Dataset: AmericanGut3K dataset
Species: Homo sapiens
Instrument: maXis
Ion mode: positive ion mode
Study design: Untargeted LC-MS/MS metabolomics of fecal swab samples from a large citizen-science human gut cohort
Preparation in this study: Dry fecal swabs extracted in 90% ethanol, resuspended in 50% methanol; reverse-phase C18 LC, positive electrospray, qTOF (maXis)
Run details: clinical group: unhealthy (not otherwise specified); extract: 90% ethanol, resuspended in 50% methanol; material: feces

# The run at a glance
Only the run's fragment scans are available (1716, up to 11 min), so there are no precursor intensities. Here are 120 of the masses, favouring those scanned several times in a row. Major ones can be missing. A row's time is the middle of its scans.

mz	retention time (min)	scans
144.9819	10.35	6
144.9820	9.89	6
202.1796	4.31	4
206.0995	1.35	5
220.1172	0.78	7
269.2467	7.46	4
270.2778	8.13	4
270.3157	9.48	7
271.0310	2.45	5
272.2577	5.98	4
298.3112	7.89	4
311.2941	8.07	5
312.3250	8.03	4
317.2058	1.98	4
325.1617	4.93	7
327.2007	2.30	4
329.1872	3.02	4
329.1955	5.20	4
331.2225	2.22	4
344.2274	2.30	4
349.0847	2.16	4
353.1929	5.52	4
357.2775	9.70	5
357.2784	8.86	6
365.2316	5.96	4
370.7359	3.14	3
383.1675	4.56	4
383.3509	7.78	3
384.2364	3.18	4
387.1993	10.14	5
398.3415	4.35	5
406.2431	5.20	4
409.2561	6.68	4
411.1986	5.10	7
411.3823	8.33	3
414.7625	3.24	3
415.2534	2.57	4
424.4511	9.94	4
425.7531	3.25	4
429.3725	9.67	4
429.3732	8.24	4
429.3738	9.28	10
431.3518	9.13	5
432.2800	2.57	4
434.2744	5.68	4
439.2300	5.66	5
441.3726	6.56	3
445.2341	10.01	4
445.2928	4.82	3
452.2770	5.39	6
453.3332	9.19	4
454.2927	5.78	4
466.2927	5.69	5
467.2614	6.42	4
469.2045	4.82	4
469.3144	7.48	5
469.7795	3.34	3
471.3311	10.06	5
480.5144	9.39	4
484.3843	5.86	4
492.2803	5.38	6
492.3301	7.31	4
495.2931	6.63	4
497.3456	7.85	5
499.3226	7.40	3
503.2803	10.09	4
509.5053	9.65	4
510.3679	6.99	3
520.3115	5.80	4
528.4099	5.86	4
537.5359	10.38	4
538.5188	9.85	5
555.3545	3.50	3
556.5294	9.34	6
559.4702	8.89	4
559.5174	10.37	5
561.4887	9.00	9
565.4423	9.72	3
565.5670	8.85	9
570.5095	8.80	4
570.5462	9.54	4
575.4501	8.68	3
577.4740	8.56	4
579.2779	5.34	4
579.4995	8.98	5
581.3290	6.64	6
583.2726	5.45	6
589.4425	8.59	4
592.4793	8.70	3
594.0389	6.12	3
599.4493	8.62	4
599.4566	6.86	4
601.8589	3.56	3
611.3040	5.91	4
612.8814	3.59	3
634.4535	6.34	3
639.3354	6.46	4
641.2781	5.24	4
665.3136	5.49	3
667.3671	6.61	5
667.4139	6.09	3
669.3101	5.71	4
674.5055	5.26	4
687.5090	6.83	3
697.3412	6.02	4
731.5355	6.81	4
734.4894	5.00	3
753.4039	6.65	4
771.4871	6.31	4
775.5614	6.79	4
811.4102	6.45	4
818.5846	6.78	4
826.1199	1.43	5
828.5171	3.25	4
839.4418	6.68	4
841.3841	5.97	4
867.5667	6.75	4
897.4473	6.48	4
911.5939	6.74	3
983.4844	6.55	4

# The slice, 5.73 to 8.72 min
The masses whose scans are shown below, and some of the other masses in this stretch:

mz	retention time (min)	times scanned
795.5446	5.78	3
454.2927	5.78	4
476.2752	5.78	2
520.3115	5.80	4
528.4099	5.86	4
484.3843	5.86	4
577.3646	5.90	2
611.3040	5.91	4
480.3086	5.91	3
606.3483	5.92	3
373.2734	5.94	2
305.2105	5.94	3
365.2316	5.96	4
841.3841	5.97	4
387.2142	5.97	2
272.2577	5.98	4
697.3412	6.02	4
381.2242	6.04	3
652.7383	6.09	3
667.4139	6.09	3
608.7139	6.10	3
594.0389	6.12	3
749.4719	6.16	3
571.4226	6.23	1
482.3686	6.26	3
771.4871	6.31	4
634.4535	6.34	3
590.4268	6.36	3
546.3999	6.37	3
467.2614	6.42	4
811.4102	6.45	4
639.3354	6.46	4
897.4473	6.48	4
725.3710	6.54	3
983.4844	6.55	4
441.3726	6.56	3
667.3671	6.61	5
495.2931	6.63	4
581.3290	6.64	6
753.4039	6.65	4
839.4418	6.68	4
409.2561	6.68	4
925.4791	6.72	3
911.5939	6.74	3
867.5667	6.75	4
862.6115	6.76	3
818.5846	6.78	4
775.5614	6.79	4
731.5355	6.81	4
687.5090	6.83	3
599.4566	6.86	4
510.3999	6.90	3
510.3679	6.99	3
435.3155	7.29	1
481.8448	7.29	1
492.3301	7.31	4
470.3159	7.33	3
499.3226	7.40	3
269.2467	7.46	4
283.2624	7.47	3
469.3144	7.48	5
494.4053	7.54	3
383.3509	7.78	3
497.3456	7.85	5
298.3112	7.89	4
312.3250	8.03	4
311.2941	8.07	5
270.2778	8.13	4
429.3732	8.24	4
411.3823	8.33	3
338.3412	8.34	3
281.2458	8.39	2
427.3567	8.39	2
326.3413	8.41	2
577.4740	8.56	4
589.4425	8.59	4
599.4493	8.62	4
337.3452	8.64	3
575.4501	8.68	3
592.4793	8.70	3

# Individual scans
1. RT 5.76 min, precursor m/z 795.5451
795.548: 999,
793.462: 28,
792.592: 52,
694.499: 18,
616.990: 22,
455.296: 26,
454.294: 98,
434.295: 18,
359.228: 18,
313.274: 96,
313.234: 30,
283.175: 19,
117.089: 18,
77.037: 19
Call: Ion formula probably C39H80NaO14+. Another ion of the same compound would help confirm this.

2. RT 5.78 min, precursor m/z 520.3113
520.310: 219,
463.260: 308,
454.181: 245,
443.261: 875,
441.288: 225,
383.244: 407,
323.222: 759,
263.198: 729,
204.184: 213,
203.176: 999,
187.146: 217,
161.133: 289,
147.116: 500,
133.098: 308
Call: Composition C25H46NO10+; not identified further. A better scan would help confirm this. Estimated probability 0.92.
Peak assignments:
  m/z 520.310 C25H46NO10+ (precursor)
  m/z 443.261 C23H39O8+ (loss of C2H7NO2)
  m/z 383.244 C21H35O6+
  m/z 323.222 C19H31O4+
  m/z 187.146 C14H19+
  m/z 147.116 C11H15+

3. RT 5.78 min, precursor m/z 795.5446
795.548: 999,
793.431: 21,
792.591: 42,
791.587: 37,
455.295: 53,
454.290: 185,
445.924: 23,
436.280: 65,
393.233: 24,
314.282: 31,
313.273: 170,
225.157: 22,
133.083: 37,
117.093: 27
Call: Ion formula probably C39H80NaO14+. Another ion of the same compound would help confirm this.

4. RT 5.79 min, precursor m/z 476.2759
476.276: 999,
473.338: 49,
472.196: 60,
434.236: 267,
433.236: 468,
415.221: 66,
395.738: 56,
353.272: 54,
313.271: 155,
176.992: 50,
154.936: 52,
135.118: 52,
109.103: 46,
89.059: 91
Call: Composition C21H44NNaO7P+; not identified further. A better scan would help confirm this.

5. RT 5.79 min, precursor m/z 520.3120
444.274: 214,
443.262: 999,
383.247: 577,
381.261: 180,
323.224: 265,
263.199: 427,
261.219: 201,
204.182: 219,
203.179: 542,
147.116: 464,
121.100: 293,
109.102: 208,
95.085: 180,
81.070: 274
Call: Composition C25H46NO10+; not identified further. A better scan would help confirm this. Estimated probability 0.92.
Peak assignments:
  m/z 443.262 C23H39O8+ (loss of C2H7NO2)
  m/z 383.247 C24H33NO3+•
  m/z 381.261 C22H37O5+
  m/z 323.224 C22H29NO+•
  m/z 263.199 C17H27O2+
  m/z 203.179 C15H23+
  m/z 147.116 C11H15+
  m/z 121.100 C9H13+
  m/z 109.102 C8H13+
  m/z 95.085 C7H11+
  m/z 81.070 C6H9+

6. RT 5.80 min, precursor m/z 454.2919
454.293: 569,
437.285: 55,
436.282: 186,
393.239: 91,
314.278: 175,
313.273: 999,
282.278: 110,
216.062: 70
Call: Lipid: LPE 16:0 (C21H44NO7P, [M+H]+).
Peak assignments:
  m/z 454.293 C21H45NO7P+ (precursor)
  m/z 436.282 C21H43NO6P+ (loss of H2O)
  m/z 393.239 C19H38O6P+ (loss of C2H7NO)
  m/z 313.273 C19H37O3+
  m/z 282.278 C18H36NO+
  m/z 216.062 C5H15NO6P+

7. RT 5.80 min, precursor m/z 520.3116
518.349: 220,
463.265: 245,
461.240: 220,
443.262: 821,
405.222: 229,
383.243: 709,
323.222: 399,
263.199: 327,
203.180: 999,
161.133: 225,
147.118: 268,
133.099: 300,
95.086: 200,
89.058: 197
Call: Composition C25H46NO10+; not identified further. A better scan would help confirm this. Estimated probability 0.92.
Peak assignments:
  m/z 443.262 C23H39O8+ (loss of C2H7NO2)
  m/z 383.243 C21H35O6+
  m/z 323.222 C19H31O4+
  m/z 263.199 C17H27O2+
  m/z 203.180 C15H23+
  m/z 161.133 C12H17+
  m/z 95.086 C7H11+

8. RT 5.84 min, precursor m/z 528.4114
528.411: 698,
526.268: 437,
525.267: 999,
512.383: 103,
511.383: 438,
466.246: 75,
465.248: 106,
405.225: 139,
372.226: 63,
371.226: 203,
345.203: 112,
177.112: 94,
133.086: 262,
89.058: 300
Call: C26H58NO9+; most likely C26H54O9 as [M+NH4]+. No structure assigned.

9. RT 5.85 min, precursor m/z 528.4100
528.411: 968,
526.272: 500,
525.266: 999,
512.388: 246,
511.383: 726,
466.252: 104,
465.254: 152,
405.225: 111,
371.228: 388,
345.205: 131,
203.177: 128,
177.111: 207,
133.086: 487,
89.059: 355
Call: C26H58NO9+; most likely C26H54O9 as [M+NH4]+. No structure assigned.

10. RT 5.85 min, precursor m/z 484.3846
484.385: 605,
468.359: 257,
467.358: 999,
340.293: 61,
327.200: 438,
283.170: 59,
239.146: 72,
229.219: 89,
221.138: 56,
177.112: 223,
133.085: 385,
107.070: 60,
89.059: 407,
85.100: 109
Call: [M+NH4]+ of C24H50O8; a weak lead is CCCCCCCCCCOCCOCCOCCOCCOCCOCCOCCO or something close to it. Estimated probability 0.57. Likely class: Organooxygen compounds.
Peak assignments:
  m/z 484.385 C24H54NO8+ (precursor)
  m/z 467.358 C24H51O8+ (loss of NH3)
  m/z 327.200 C14H31O8+
  m/z 221.138 C10H21O5+
  m/z 177.112 C8H17O4+
  m/z 133.085 C6H13O3+
  m/z 107.070 C4H11O3+
  m/z 89.059 C4H9O2+
  m/z 85.100 C6H13+

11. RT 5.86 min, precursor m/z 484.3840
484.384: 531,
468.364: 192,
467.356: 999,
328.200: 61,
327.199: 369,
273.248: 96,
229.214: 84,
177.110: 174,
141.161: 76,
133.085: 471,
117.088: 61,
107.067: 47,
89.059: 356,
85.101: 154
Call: [M+NH4]+ of C24H50O8; a weak lead is CCCCCCCCCCOCCOCCOCCOCCOCCOCCOCCO or something close to it. Estimated probability 0.57. Likely class: Organooxygen compounds.
Peak assignments:
  m/z 484.384 C24H54NO8+ (precursor)
  m/z 467.356 C24H51O8+ (loss of NH3)
  m/z 327.199 C14H31O8+
  m/z 133.085 C6H13O3+
  m/z 89.059 C4H9O2+
  m/z 85.101 C6H13+

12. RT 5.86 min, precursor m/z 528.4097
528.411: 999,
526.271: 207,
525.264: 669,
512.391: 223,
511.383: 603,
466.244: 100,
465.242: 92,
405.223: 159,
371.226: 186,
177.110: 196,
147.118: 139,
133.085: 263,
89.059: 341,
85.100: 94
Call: C26H58NO9+; most likely C26H54O9 as [M+NH4]+. No structure assigned.

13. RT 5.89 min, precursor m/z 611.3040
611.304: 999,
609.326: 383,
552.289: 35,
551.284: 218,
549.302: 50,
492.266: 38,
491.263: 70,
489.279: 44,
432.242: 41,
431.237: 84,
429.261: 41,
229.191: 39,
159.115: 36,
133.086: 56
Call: Ion formula probably C29H48NaO12+. A better scan would help confirm this. Estimated probability 0.81.
Peak assignments:
  m/z 611.304 C29H48NaO12+ (precursor)
  m/z 549.302 C28H46NaO9+ (loss of CH2O3)
  m/z 489.279 C26H42NaO7+
  m/z 431.237 C23H36NaO6+
  m/z 133.086 C6H13O3+

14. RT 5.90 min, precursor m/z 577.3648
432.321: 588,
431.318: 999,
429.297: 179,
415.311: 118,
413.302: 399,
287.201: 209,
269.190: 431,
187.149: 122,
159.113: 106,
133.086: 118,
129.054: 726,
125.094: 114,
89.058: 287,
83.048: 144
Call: Neutral losses: C6H10O5 to 415.311. Small ions: 89.058 C4H9O2+.

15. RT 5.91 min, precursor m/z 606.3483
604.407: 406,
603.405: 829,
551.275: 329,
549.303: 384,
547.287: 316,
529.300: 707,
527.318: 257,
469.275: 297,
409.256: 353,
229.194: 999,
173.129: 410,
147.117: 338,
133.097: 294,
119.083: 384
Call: Ion formula probably C29H52NO12+. A better scan would help confirm this.

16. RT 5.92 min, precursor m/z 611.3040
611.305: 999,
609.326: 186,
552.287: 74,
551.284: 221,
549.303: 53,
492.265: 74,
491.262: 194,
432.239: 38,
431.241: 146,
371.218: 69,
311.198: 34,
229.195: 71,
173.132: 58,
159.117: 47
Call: Ion formula probably C29H48NaO12+. A better scan would help confirm this. Estimated probability 0.81.
Peak assignments:
  m/z 611.305 C29H48NaO12+ (precursor)
  m/z 549.303 C28H46NaO9+ (loss of CH2O3)
  m/z 431.241 C23H36NaO6+
  m/z 371.218 C21H32NaO4+
  m/z 229.195 C17H25+
  m/z 173.132 C13H17+
  m/z 159.117 C12H15+

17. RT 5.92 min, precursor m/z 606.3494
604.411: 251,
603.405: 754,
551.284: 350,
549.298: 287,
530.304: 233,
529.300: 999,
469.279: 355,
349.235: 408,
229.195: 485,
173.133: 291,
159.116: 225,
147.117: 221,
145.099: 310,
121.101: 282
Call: Ion formula probably C29H52NO12+. A better scan would help confirm this. Estimated probability 0.78.
Peak assignments:
  m/z 529.300 C27H45O10+ (loss of C2H7NO2)
  m/z 469.279 C25H41O8+
  m/z 349.235 C21H33O4+
  m/z 229.195 C17H25+
  m/z 159.116 C12H15+
  m/z 147.117 C11H15+
  m/z 121.101 C9H13+

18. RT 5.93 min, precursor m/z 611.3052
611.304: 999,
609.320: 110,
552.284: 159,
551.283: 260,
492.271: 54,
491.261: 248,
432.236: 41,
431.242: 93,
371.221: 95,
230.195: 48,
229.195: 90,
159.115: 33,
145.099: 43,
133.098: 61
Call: Ion formula probably C29H48NaO12+. A better scan would help confirm this. Estimated probability 0.81.
Peak assignments:
  m/z 611.304 C29H48NaO12+ (precursor)
  m/z 432.236 C21H36O9+•
  m/z 431.242 C23H36NaO6+
  m/z 229.195 C17H25+

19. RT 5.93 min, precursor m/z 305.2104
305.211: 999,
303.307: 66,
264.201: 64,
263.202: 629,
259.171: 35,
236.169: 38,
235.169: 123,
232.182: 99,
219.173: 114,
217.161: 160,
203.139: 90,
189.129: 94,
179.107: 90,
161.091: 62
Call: Composition C19H29O3+; not identified further. A better scan would help confirm this.

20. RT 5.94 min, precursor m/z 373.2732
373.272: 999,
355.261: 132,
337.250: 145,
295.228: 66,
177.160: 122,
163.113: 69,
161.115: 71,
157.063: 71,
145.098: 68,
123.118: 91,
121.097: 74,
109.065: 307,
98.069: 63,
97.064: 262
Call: Composition C24H37O3+; not identified further. A better scan would help confirm this.

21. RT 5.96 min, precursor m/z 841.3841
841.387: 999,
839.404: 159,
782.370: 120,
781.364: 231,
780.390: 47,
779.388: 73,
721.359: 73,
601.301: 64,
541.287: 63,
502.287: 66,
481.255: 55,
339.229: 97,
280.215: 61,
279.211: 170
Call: Ion formula probably C41H54N8NaO10+. A better scan would help confirm this. Estimated probability 0.79.
Peak assignments:
  m/z 841.387 C41H54N8NaO10+ (precursor)
  m/z 779.388 C40H52N8NaO7+ (loss of CH2O3)
  m/z 279.211 C21H27+

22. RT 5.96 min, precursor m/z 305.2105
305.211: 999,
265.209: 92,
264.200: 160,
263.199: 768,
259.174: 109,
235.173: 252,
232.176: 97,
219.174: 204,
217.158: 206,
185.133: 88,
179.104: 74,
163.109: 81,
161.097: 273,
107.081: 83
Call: Composition C19H29O3+; not identified further. A better scan would help confirm this.

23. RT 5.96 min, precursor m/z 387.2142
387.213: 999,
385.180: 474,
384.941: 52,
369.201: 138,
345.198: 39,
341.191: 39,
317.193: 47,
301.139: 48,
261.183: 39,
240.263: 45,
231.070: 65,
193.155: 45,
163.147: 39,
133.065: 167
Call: Small ions: 163.147 C12H19+.

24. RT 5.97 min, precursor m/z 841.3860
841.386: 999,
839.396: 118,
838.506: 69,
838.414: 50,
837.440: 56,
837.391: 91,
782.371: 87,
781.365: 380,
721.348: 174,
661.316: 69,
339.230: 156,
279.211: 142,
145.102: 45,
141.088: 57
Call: Ion formula probably C41H54N8NaO10+. Estimated probability 0.57.
Peak assignments:
  m/z 841.386 C41H54N8NaO10+ (precursor)
  m/z 279.211 C21H27+

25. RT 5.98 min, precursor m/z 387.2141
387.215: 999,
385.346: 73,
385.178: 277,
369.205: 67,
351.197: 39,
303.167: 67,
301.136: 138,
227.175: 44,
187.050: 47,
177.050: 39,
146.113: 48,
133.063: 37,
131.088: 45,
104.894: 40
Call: Ion formula probably C21H32NaO5+.

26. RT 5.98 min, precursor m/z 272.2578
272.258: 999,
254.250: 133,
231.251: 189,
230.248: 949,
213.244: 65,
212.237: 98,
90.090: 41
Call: Composition C16H34NO2+; not identified further. A better scan would help confirm this. Estimated probability 0.93.
Peak assignments:
  m/z 272.258 C16H34NO2+ (precursor)
  m/z 230.248 C14H32NO+ (loss of C2H2O)
  m/z 212.237 C14H30N+ (loss of C2H4O2)
Structure candidates for C16H33NO2 [M+H]+, most likely first:
  N-dodecyl-N-(2-hydroxyethyl)acetamide, CCCCCCCCCCCCN(CCO)C(C)=O: 10%
  2-(dimethylamino)dodecyl acetate, CCCCCCCCCCC(COC(C)=O)N(C)C: 4%
  not listed: 86%

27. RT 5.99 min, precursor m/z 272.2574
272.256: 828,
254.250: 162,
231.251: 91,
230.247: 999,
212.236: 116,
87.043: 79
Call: Composition C16H34NO2+; not identified further. A better scan would help confirm this. Estimated probability 0.97.
Peak assignments:
  m/z 272.256 C16H34NO2+ (precursor)
  m/z 230.247 C14H32NO+ (loss of C2H2O)
  m/z 212.236 C14H30N+ (loss of C2H4O2)

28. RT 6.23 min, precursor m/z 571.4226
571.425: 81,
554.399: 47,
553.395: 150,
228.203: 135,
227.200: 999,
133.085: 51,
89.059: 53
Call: Candidate ion formulas, none certain: C32H59O8+ 0.18. Small ions: 89.059 C4H9O2+.

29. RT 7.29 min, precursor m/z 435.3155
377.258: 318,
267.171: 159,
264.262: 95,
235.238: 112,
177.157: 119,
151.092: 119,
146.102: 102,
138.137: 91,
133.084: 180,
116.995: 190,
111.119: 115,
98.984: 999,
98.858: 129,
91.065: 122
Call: Unassigned.

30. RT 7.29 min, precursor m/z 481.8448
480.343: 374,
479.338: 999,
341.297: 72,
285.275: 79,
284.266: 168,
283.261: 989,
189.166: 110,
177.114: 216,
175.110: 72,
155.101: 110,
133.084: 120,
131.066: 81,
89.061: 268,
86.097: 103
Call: Small ions: 86.097 C5H12N+.

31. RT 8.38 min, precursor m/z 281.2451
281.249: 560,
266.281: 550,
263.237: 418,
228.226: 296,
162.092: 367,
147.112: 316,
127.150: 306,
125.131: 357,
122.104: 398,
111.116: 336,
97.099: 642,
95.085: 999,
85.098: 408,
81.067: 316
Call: Small ions: 111.116 C8H15+, 95.085 C7H11+.

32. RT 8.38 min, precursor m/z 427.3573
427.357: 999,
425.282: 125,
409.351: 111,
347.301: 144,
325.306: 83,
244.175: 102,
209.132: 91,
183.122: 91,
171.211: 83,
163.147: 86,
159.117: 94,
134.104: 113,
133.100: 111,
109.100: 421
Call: C29H47O2+; most likely C29H46O2 as [M+H]+. No structure assigned.

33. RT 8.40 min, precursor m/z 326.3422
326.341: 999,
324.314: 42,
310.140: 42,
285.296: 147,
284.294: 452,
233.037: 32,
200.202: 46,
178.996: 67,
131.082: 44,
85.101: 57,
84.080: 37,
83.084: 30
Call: Ion formula probably C21H44NO+. Estimated probability 0.87.
Peak assignments:
  m/z 326.341 C21H44NO+ (precursor)
  m/z 284.294 C18H38NO+ (loss of C3H6)
  m/z 200.202 C12H26NO+
  m/z 85.101 C6H13+
  m/z 84.080 C5H10N+
Structure candidates for C21H43NO [M+H]+, most likely first:
  16-methyl-N-propan-2-ylheptadecanamide, CC(C)CCCCCCCCCCCCCCC(=O)NC(C)C: 14%
  N-propan-2-yloctadecanamide, CCCCCCCCCCCCCCCCCC(=O)NC(C)C: 8%
  7-methyl-2-(3-methylhexyl)-N-propan-2-yldecanamide, CCCC(C)CCCCC(CCC(C)CCC)C(=O)NC(C)C: 4%
  N-propyloctadecanamide, CCCCCCCCCCCCCCCCCC(=O)NCCC: 3%
  not listed: 71%

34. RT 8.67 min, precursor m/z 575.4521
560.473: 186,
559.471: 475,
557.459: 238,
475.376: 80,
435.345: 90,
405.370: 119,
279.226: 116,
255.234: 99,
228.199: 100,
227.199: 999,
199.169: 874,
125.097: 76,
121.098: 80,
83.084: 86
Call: Ion formula probably C32H63O8+. Estimated probability 0.74.
Peak assignments:
  m/z 475.376 C30H51O4+
  m/z 227.199 C14H27O2+
  m/z 199.169 C12H23O2+
  m/z 125.097 C8H13O+
  m/z 83.084 C6H11+
Structure candidates for C32H62O8 [M+H]+, most likely first:
  CCCCCCCCCCCC(=O)OCCOCCOCCOCCOCCOC(=O)CCCCCCCCC: 16%
  1-(O-Glucopyranosyl)-3-keto-25R-hexacosanol, CC(O)CCCCCCCCCCCCCCCCCCCCCC(=O)CCOC1OC(CO)C(O)C(O)C1O: 3%
  CC(O)CCCCCCCCCCCCCCCCCCCCCC(=O)CC(O)C1OC(CO)C(O)C(O)C1O: 3%
  not listed: 78%

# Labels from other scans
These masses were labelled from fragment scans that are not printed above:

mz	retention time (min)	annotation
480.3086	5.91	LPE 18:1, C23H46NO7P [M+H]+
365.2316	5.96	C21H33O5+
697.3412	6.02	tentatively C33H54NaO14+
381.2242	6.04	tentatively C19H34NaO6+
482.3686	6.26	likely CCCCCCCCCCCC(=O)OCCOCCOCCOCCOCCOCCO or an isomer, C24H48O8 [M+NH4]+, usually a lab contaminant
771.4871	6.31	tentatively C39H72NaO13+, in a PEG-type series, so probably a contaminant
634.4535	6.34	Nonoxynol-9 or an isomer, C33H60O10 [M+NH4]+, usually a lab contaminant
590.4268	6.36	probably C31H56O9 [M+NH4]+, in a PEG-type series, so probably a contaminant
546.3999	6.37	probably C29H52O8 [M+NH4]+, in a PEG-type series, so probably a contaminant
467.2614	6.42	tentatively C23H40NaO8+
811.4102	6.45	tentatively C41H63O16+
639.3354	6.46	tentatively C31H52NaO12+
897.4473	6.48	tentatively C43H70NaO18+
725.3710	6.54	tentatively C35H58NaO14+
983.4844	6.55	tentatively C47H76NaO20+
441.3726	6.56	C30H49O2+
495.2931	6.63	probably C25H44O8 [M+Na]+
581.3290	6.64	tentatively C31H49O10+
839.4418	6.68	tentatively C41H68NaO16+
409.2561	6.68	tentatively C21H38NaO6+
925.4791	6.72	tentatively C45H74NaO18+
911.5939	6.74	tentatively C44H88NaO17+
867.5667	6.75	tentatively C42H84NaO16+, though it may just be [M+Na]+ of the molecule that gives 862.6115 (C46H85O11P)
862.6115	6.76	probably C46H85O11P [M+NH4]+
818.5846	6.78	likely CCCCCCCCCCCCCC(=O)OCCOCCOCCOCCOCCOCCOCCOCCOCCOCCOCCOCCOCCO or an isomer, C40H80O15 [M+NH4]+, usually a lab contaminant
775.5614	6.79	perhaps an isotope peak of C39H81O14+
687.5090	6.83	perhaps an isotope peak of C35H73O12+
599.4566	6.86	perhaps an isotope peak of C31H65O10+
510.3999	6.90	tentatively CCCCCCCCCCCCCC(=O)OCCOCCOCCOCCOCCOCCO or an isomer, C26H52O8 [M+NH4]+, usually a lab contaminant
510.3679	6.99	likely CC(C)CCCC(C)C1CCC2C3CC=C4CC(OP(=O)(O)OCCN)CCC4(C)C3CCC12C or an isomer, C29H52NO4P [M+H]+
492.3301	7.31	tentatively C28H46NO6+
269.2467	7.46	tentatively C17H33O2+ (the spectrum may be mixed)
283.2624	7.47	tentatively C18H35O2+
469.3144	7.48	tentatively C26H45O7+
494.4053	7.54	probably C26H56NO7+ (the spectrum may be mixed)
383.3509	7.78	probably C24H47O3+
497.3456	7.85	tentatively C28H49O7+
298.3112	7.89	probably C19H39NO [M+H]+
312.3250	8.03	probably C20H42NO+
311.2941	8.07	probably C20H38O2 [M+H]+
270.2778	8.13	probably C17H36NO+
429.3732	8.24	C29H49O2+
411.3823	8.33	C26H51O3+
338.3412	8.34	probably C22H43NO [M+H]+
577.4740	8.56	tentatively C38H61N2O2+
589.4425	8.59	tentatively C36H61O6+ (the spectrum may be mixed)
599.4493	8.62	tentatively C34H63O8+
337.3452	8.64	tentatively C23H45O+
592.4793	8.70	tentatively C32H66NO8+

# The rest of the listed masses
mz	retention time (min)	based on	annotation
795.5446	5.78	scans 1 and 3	tentatively C39H80NaO14+
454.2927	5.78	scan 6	LPE 16:0, C21H44NO7P [M+H]+
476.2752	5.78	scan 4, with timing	probably [M+Na]+ of the molecule that gives 454.2927 (LPE 16:0)
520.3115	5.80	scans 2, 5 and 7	probably C25H46NO10+
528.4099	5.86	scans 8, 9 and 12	probably C26H54O9 [M+NH4]+
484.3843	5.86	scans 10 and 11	tentatively CCCCCCCCCCOCCOCCOCCOCCOCCOCCOCCO or an isomer, C24H50O8 [M+NH4]+, usually a lab contaminant
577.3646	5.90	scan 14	unlabelled
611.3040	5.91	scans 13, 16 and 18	tentatively C29H48NaO12+
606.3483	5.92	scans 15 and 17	tentatively C29H52NO12+
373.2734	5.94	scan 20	probably C24H37O3+
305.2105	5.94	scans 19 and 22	probably C19H29O3+
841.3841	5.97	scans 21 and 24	tentatively C41H54N8NaO10+
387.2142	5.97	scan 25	tentatively C21H32NaO5+
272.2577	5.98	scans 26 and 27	probably C16H34NO2+
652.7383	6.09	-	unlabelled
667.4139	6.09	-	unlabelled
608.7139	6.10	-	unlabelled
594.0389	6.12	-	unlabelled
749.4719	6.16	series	probably an ethoxylated polymer, in a series with steps of C2H4O
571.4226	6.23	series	probably an ethoxylated polymer, in a series with steps of C2H4O
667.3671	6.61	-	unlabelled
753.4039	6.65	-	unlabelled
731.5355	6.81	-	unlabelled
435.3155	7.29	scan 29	unlabelled
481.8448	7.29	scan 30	unlabelled
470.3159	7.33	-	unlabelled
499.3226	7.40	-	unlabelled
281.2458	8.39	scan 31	unlabelled
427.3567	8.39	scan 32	probably C29H46O2 [M+H]+
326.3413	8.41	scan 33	tentatively C21H44NO+
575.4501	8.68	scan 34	tentatively C32H63O8+

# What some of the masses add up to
- At 5.78 min, 2 masses probably come from one molecule, LPE 16:0 (C21H44NO7P): 454.2927 [M+H]+ and 476.2752 [M+Na]+.